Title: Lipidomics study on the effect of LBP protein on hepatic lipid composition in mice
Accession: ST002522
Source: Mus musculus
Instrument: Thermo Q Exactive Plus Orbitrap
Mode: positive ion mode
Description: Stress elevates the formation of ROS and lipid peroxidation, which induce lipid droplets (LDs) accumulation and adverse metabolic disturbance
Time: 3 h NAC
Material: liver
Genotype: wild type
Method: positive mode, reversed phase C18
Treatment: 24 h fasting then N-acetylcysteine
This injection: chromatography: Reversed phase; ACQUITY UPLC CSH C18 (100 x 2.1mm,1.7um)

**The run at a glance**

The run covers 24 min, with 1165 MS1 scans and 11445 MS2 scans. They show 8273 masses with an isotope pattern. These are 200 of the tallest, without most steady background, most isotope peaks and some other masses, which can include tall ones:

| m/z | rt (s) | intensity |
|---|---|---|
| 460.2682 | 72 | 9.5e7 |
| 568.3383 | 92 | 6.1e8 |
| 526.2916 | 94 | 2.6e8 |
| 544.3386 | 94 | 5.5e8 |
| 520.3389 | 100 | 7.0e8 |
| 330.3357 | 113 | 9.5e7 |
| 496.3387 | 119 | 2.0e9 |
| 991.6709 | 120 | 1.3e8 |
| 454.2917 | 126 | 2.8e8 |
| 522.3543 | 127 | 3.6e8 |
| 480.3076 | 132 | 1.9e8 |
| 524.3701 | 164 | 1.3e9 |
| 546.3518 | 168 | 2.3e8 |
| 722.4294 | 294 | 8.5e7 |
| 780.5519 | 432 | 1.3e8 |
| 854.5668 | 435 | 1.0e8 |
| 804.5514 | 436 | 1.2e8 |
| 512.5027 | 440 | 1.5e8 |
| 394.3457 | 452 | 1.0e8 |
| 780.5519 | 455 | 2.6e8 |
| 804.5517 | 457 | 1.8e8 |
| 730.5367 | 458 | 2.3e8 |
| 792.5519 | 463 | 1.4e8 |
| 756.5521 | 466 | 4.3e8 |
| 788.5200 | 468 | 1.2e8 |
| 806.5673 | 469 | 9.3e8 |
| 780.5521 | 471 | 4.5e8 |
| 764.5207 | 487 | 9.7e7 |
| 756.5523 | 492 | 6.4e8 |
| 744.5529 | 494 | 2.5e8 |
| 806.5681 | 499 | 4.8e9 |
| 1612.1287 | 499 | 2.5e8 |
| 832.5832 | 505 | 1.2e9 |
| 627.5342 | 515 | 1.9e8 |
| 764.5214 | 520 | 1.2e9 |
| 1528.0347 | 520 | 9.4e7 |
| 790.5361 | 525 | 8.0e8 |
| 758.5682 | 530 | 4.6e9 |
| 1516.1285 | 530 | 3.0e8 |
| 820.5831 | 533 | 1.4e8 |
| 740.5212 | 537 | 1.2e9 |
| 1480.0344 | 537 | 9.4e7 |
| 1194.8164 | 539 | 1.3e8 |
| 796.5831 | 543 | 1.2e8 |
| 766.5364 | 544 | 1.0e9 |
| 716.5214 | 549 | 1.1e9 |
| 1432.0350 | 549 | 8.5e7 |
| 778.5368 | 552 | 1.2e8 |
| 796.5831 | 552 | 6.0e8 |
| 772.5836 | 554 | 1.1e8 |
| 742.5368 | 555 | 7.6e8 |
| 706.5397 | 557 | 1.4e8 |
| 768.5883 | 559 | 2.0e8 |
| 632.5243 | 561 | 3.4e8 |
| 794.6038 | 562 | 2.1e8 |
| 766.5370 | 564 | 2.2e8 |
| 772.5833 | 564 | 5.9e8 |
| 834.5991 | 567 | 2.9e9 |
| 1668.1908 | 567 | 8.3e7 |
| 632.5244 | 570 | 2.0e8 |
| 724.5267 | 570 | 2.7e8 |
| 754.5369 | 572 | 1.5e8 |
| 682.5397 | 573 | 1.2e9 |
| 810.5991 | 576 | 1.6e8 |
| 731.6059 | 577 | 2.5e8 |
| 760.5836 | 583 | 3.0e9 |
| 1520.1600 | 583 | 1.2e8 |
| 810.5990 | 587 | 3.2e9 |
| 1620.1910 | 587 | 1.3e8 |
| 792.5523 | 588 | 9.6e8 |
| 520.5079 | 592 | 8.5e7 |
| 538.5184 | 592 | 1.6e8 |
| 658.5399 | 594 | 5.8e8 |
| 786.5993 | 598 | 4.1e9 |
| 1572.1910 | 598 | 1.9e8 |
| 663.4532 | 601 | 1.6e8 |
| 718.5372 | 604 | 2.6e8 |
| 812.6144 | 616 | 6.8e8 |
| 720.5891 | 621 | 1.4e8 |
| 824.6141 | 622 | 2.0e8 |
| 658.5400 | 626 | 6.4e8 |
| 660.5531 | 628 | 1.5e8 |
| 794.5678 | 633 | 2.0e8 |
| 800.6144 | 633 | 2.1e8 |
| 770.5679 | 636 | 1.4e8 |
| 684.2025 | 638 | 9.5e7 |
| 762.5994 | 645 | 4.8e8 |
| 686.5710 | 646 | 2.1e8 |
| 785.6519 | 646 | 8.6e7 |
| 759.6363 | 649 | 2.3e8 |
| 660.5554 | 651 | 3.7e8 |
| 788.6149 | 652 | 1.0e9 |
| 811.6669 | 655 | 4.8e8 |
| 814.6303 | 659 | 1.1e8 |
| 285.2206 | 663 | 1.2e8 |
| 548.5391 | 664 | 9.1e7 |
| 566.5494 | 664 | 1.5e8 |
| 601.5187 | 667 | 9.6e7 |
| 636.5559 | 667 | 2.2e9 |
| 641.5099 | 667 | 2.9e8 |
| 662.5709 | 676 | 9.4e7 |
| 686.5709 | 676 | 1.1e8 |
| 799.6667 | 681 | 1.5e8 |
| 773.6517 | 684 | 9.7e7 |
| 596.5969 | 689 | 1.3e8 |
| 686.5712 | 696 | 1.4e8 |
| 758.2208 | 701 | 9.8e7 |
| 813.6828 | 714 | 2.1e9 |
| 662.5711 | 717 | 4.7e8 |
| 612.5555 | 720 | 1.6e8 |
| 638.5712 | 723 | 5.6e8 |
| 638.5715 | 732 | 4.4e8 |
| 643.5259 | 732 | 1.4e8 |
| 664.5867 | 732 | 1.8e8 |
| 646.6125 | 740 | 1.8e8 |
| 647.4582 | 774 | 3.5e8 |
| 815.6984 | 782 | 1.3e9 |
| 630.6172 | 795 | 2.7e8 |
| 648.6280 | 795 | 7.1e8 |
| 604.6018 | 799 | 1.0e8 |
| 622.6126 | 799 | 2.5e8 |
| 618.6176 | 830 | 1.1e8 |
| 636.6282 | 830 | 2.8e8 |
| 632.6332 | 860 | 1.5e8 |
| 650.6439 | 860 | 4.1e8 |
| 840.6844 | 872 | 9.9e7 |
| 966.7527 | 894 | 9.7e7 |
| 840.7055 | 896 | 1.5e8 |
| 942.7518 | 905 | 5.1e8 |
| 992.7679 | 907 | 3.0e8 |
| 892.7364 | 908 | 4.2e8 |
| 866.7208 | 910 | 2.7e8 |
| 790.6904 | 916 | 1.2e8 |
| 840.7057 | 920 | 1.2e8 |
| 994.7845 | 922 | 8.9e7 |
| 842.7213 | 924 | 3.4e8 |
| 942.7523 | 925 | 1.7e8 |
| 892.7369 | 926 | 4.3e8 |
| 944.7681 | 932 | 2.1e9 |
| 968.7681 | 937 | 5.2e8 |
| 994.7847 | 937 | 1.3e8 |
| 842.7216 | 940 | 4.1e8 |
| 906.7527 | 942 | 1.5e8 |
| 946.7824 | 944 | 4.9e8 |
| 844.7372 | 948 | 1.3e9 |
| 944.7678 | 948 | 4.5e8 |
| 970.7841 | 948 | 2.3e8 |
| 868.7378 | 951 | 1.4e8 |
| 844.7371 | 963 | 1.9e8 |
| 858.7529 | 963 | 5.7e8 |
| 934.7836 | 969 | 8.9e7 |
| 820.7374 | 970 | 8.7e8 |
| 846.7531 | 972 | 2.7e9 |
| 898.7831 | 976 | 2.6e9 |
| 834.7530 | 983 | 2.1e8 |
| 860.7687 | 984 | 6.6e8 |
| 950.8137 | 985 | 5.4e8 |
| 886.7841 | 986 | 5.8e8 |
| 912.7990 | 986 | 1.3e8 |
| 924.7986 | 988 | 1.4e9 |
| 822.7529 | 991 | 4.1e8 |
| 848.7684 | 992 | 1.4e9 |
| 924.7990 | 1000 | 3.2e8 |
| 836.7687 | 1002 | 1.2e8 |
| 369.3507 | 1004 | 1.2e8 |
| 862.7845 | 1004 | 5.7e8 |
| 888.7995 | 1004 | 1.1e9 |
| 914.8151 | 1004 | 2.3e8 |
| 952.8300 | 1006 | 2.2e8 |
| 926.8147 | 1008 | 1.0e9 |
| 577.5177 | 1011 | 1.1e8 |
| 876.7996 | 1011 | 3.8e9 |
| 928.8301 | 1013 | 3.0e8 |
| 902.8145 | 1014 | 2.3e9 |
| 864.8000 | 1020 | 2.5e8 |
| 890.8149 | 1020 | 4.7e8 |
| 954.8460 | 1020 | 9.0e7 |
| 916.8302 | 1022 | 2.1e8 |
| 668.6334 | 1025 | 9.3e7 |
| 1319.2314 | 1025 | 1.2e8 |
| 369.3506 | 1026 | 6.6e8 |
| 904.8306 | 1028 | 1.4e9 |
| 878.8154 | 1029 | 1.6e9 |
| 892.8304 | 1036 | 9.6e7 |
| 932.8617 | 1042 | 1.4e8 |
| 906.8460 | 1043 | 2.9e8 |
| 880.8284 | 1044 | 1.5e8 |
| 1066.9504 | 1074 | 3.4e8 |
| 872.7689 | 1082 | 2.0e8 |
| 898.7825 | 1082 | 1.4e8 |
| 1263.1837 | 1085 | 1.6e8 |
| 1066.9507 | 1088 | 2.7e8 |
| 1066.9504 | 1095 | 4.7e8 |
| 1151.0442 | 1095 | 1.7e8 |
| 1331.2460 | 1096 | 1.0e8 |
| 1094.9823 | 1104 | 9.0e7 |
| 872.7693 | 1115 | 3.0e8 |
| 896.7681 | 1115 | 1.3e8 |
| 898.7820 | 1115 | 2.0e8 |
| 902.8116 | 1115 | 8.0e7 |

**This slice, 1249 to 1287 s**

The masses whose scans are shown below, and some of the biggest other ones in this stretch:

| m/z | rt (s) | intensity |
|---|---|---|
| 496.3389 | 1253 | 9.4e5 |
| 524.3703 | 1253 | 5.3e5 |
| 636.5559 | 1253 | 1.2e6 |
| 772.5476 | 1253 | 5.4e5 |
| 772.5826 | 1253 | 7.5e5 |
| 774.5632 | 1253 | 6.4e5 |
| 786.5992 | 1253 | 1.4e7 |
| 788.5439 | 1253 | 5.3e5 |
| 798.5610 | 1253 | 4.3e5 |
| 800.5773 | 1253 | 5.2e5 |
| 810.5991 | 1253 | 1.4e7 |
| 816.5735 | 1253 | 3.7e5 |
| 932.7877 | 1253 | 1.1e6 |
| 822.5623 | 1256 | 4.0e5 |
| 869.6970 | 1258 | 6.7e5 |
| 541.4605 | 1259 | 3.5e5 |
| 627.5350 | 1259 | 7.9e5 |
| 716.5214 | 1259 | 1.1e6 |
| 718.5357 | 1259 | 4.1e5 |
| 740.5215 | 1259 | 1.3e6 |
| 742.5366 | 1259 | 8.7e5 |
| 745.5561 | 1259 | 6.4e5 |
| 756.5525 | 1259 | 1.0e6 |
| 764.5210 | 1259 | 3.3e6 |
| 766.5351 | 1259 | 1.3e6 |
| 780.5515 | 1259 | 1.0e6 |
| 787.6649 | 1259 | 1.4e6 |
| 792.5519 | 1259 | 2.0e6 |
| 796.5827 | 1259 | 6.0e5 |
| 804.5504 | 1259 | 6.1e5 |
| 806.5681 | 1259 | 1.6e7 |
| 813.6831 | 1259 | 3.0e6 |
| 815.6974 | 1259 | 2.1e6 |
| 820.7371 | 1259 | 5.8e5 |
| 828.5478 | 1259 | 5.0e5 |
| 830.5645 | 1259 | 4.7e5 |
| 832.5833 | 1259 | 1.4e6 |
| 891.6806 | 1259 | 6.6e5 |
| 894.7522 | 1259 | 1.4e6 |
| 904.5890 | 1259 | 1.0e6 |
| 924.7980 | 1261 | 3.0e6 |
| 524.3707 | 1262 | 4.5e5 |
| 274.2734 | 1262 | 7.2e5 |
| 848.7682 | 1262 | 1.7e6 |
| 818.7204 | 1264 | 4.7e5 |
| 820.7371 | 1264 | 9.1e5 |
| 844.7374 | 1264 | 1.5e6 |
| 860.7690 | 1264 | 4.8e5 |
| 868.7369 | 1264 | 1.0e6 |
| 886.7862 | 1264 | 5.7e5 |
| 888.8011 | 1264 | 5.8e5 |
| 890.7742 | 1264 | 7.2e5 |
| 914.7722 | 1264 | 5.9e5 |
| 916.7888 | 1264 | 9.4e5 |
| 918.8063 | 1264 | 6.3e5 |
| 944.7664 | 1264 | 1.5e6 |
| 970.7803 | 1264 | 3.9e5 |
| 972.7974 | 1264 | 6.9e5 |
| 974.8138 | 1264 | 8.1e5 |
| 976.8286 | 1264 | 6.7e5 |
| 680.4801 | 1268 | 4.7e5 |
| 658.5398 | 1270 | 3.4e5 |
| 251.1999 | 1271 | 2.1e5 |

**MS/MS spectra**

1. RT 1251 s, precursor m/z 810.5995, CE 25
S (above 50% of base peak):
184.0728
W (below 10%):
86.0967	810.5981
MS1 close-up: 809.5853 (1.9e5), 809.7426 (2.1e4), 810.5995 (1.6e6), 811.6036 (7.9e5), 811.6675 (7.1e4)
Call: Likely formula C46H84NO8P ([M+H]+, ion C46H85NO8P+). Estimated probability 1.00.
Peak assignments:
86.0967 C5H12N+
184.0728 C5H15NO4P+
810.5981 precursor

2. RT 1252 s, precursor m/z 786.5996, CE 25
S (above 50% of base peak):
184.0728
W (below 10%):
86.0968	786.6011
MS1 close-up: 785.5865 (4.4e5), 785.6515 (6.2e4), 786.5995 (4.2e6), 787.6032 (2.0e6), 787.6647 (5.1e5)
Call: Composition C44H85NO8P+; not identified further. Estimated probability 1.00. Likely class: Glycerophospholipids.
Peak assignments:
184.0728 C5H15NO4P+
786.6011 precursor

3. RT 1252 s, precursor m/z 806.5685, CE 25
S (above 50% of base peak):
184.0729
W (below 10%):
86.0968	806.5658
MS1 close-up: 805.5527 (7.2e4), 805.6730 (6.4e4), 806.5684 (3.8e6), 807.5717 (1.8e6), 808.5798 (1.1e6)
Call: Lipid PC 38:6 (C46H80NO8P, [M+H]+); chains and positions are not fixed. Estimated probability 0.96.
Peak assignments:
184.0729 C5H15NO4P+
806.5658 precursor

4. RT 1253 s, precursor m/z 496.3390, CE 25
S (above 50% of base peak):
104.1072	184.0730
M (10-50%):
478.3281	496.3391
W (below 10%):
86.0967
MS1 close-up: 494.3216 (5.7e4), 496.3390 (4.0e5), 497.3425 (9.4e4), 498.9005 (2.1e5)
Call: Level 3: LPC 16:0 | C24H50NO7P | [M+H]+.
Peak assignments:
86.0967 C5H12N+
104.1072 C5H14NO+
184.0730 C5H15NO4P+
478.3281 C24H49NO6P+ loss of H2O
496.3391 precursor

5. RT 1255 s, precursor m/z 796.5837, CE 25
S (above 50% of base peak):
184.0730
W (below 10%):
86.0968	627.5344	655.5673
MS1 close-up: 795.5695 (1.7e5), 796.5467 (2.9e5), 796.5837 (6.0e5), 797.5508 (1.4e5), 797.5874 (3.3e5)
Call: Composition C45H83NO8P+; not identified further. Estimated probability 1.00.
Peak assignments:
86.0968 C5H12N+
184.0730 C5H15NO4P+
627.5344 C41H71O4+ loss of C4H12NO4P
655.5673 C43H75O4+ loss of C2H8NO4P

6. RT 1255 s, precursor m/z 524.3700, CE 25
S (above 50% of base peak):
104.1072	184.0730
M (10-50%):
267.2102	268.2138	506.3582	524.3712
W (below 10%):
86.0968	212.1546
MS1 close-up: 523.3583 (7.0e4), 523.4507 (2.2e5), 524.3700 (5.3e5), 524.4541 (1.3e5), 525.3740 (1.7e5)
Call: Lipid: LPC 18:0 (C26H54NO7P, [M+H]+). The spectrum gives chain length, not branching or attachment site.
Peak assignments:
86.0968 C5H12N+
104.1072 C5H14NO+
184.0730 C5H15NO4P+
267.2102 C20H27+
524.3712 precursor

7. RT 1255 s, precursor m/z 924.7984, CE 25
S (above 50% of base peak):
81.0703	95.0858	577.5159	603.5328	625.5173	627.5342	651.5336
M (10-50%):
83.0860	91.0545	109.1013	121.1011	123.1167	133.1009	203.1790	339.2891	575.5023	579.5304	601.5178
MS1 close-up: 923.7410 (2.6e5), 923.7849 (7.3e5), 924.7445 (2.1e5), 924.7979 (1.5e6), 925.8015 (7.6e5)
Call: triacylglycerol; TG 56:6; C59H102O6; [M+NH4]+.
Peak assignments:
81.0703 C6H9+
83.0860 C6H11+
91.0545 C7H7+
95.0858 C7H11+
109.1013 C8H13+
121.1011 C9H13+
123.1167 C9H15+
133.1009 C10H13+
203.1790 C15H23+
339.2891 C21H39O3+
575.5023 C37H67O4+
601.5178 C39H69O4+
627.5342 C41H71O4+
651.5336 C43H71O4+

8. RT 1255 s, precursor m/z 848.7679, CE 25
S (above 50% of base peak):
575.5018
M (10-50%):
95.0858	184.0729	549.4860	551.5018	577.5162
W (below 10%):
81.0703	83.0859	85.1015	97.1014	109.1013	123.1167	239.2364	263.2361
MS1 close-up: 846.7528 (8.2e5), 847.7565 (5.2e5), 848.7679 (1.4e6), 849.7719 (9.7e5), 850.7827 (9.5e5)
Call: triacylglycerol; TG 50:2; C53H98O6; [M+NH4]+.
Peak assignments:
81.0703 C6H9+
83.0859 C6H11+
95.0858 C7H11+
109.1013 C8H13+
123.1167 C9H15+
239.2364 C16H31O+

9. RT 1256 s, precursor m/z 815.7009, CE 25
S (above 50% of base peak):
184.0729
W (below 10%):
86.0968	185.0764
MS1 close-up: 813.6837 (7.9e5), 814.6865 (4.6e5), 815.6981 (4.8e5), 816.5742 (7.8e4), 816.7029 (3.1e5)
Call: sphingomyelin; SM 42:1;O2; C47H95N2O6P; [M+H]+.
Peak assignments:
184.0729 C5H15NO4P+

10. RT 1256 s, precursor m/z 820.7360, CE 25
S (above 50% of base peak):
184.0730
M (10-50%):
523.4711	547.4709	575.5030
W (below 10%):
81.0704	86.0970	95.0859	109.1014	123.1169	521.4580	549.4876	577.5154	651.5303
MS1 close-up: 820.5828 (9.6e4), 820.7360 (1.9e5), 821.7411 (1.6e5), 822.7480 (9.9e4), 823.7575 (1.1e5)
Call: [M+NH4]+ of TG 48:2, C51H94O6 (rule-based lipid annotation). Only the total of carbons and double bonds is known.
Peak assignments:
81.0704 C6H9+
95.0859 C7H11+
109.1014 C8H13+
521.4580 C33H61O4+
523.4711 C33H63O4+
547.4709 C35H63O4+
549.4876 C35H65O4+
575.5030 C37H67O4+

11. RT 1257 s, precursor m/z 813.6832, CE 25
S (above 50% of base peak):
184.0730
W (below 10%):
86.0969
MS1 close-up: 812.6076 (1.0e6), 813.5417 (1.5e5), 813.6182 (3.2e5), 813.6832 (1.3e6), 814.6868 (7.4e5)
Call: Fragments are those of a sphingomyelin. Mass fits SM 42:2;O2, C47H93N2O6P, as [M+H]+. Sum composition; the individual chains are not resolved.
Peak assignments:
86.0969 C5H12N+
184.0730 C5H15NO4P+

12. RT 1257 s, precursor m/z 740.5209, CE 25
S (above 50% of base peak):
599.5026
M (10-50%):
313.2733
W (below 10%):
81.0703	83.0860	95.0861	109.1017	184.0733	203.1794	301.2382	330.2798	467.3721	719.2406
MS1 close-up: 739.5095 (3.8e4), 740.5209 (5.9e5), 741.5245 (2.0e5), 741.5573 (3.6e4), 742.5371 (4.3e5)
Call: Composition C41H75NO8P+; not identified further. Estimated probability 1.00. Likely class: Glycerophospholipids.
Peak assignments:
81.0703 C6H9+
95.0861 C7H11+
184.0733 C5H15NO4P+
203.1794 C15H23+
301.2382 C17H33O4+
313.2733 C19H37O3+
467.3721 C28H51O5+
599.5026 C39H67O4+ loss of C2H8NO4P

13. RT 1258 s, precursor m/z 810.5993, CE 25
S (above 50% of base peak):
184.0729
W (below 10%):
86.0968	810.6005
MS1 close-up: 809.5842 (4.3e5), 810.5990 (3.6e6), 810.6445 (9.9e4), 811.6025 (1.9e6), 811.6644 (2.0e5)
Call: Likely formula C46H84NO8P ([M+H]+, ion C46H85NO8P+). Estimated probability 1.00.
Peak assignments:
86.0968 C5H12N+
184.0729 C5H15NO4P+
810.6005 precursor

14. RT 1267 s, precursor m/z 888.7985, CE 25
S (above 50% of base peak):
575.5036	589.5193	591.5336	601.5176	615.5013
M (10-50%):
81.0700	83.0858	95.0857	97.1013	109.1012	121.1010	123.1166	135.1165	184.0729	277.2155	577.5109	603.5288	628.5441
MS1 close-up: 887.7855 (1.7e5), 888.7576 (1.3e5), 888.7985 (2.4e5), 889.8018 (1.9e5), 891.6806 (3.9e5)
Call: [M+NH4]+ of TG 53:3, C56H102O6 (rule-based lipid annotation).
Peak assignments:
81.0700 C6H9+
83.0858 C6H11+
95.0857 C7H11+
97.1013 C7H13+
109.1012 C8H13+
121.1010 C9H13+
123.1166 C9H15+
135.1165 C10H15+
575.5036 C37H67O4+
589.5193 C38H69O4+
591.5336 C38H71O4+
601.5176 C39H69O4+
628.5441 C41H72O4+•

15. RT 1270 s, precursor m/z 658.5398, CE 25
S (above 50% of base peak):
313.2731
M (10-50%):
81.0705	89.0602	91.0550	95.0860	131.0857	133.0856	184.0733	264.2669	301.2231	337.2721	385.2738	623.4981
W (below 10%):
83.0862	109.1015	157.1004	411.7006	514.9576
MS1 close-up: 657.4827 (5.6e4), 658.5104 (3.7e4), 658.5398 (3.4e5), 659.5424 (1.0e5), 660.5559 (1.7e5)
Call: Likely formula C41H68O5 ([M+NH4]+, ion C41H72NO5+). Estimated probability 0.93.
Peak assignments:
81.0705 C6H9+
83.0862 C6H11+
91.0550 C7H7+
95.0860 C7H11+
109.1015 C8H13+
131.0857 C10H11+
313.2731 C19H37O3+
385.2738 C25H37O3+

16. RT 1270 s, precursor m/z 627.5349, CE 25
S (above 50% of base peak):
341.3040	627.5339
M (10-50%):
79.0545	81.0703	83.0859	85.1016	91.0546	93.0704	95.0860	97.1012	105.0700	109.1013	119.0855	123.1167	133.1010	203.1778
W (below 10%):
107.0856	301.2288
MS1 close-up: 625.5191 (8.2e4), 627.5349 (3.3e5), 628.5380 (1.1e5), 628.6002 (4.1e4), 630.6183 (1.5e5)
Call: Composition C41H71O4+; not identified further. Estimated probability 0.96.
Peak assignments:
79.0545 C6H7+
81.0703 C6H9+
83.0859 C6H11+
85.1016 C6H13+
91.0546 C7H7+
93.0704 C7H9+
95.0860 C7H11+
97.1012 C7H13+
105.0700 C8H9+
107.0856 C8H11+
109.1013 C8H13+
119.0855 C9H11+
123.1167 C9H15+
133.1010 C10H13+
627.5339 precursor

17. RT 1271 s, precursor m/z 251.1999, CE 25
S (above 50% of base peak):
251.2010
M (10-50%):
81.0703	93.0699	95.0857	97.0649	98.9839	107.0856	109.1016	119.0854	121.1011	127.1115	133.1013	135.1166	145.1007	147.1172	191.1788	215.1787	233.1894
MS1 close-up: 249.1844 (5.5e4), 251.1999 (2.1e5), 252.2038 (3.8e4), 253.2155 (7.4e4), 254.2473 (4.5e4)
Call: Composition C16H27O2+; not identified further. Estimated probability 1.00.
Peak assignments:
81.0703 C6H9+ loss of C10H18O2
93.0699 C7H9+ loss of C9H18O2
95.0857 C7H11+ loss of C9H16O2
97.0649 C6H9O+ loss of C10H18O
107.0856 C8H11+ loss of C8H16O2
109.1016 C8H13+ loss of C8H14O2
119.0854 C9H11+ loss of C7H16O2
121.1011 C9H13+ loss of C7H14O2
127.1115 C8H15O+ loss of C8H12O
133.1013 C10H13+ loss of C6H14O2
135.1166 C10H15+ loss of C6H12O2
147.1172 C11H15+ loss of C5H12O2
251.2010 precursor

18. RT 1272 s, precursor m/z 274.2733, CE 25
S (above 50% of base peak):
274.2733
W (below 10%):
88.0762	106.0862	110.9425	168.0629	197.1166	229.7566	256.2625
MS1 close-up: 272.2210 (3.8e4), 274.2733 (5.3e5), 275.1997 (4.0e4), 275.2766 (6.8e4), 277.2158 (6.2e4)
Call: Composition C16H36NO2+; not identified further.

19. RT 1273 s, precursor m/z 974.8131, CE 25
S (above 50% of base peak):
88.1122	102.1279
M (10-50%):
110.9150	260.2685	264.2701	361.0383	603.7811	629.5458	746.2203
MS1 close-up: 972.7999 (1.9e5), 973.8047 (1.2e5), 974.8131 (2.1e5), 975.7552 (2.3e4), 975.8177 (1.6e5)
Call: Best ion formula, uncertain: C63H108NO6+. Estimated probability 0.72.
Peak assignments:
264.2701 C18H34N+

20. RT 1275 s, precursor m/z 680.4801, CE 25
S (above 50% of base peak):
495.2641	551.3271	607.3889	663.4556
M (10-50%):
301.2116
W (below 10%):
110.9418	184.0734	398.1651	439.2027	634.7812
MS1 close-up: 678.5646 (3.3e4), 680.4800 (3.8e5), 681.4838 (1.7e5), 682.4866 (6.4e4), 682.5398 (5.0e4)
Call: Composition C42H67NO4P+; not identified further. Another ion of the same compound would help confirm this.

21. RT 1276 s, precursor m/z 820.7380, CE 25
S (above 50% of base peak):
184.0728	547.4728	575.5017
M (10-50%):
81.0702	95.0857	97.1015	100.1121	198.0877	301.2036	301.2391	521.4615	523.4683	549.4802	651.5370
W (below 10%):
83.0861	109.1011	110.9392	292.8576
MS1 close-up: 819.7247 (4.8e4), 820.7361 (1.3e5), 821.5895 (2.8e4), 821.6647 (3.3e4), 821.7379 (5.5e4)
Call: Small ions: 109.1011 C8H13+, 100.1121 C6H14N+, 97.1015 C7H13+, 95.0857 C7H11+, 83.0861 C6H11+, 81.0702 C6H9+.

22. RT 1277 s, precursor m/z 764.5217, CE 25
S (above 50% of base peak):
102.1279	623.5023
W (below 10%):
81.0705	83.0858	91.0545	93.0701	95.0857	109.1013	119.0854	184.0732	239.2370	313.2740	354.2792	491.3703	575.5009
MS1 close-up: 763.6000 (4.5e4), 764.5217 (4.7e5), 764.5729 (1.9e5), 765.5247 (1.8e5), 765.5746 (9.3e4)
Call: Composition C43H75NO8P+; not identified further.

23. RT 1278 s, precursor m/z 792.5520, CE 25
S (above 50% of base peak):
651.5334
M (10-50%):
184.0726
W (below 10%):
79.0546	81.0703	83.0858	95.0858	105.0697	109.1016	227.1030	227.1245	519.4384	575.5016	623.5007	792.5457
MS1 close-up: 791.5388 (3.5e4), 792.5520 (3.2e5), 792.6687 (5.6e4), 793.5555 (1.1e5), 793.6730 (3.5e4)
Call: Composition C45H79NO8P+; not identified further.

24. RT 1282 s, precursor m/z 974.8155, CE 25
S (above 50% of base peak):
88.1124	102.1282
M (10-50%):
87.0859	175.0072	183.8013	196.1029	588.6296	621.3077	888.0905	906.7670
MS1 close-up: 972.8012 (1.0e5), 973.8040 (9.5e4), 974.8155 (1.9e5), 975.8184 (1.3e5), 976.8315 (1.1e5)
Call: Best ion formula, uncertain: C63H108NO6+.

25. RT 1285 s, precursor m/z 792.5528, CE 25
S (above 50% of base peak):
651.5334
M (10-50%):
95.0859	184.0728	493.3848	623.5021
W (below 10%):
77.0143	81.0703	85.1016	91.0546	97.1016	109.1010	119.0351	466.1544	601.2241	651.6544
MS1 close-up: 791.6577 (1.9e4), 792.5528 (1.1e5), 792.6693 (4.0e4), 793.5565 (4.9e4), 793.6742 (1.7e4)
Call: Composition C45H79NO8P+; not identified further.

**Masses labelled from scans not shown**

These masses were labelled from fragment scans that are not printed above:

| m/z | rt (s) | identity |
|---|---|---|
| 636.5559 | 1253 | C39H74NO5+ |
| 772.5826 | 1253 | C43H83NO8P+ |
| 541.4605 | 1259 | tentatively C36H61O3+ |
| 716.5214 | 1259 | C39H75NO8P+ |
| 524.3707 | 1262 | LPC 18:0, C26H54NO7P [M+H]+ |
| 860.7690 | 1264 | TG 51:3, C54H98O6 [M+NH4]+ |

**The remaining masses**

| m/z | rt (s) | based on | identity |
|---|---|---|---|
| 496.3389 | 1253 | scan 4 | LPC 16:0, C24H50NO7P [M+H]+ |
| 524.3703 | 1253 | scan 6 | LPC 18:0, C26H54NO7P [M+H]+ |
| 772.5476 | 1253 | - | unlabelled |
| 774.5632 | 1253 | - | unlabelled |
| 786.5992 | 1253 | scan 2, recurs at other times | C44H85NO8P+ (perhaps background, or a peak's tail) |
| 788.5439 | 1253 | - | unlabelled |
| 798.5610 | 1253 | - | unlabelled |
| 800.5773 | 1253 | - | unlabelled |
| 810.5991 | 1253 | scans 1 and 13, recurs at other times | probably C46H84NO8P [M+H]+ (perhaps background, or a peak's tail) |
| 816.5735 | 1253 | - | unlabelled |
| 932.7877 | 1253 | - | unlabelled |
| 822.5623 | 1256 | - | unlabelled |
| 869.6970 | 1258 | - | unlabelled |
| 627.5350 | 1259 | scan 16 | C41H71O4+ |
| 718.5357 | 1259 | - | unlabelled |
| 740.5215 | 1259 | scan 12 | C41H75NO8P+ |
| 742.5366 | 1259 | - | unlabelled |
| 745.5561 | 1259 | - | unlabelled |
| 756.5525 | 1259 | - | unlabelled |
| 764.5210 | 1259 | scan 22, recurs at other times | probably C43H75NO8P+ (perhaps background, or a peak's tail) |
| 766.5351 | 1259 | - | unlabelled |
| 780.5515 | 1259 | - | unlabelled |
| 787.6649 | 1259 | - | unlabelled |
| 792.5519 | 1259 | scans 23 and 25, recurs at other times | probably C45H79NO8P+ (perhaps background, or a peak's tail) |
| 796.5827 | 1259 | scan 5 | C45H83NO8P+ |
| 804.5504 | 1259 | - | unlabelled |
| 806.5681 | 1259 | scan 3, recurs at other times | PC 38:6, C46H80NO8P [M+H]+ (perhaps background, or a peak's tail) |
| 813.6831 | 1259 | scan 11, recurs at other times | SM 42:2;O2, C47H93N2O6P [M+H]+ (perhaps background, or a peak's tail) |
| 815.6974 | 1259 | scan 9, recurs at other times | SM 42:1;O2, C47H95N2O6P [M+H]+ (perhaps background, or a peak's tail) |
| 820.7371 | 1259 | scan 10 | TG 48:2, C51H94O6 [M+NH4]+ |
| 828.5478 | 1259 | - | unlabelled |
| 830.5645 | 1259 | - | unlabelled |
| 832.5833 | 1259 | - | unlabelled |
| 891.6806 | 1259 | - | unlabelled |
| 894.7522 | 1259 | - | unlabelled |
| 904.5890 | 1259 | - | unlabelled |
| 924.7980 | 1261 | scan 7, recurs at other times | TG 56:6, C59H102O6 [M+NH4]+ (perhaps background, or a peak's tail) |
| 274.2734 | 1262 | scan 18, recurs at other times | probably C16H36NO2+ (perhaps background, or a peak's tail) |
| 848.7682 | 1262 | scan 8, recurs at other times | TG 50:2, C53H98O6 [M+NH4]+ (perhaps background, or a peak's tail) |
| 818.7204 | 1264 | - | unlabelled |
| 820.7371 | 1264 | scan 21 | unlabelled |
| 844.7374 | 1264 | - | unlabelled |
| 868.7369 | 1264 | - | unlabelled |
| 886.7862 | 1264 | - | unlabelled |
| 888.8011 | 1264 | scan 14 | TG 53:3, C56H102O6 [M+NH4]+ |
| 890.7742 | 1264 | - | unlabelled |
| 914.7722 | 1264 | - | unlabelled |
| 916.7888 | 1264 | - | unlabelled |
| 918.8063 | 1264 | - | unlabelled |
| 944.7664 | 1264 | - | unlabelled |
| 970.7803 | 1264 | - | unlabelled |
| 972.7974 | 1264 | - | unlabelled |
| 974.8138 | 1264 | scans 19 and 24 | tentatively C63H108NO6+ |
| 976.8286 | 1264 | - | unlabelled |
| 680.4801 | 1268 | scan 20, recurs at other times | probably C42H67NO4P+ (perhaps background, or a peak's tail) |
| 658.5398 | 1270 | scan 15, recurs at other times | probably C41H68O5 [M+NH4]+ (perhaps background, or a peak's tail) |
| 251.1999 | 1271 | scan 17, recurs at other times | C16H27O2+ (perhaps background, or a peak's tail) |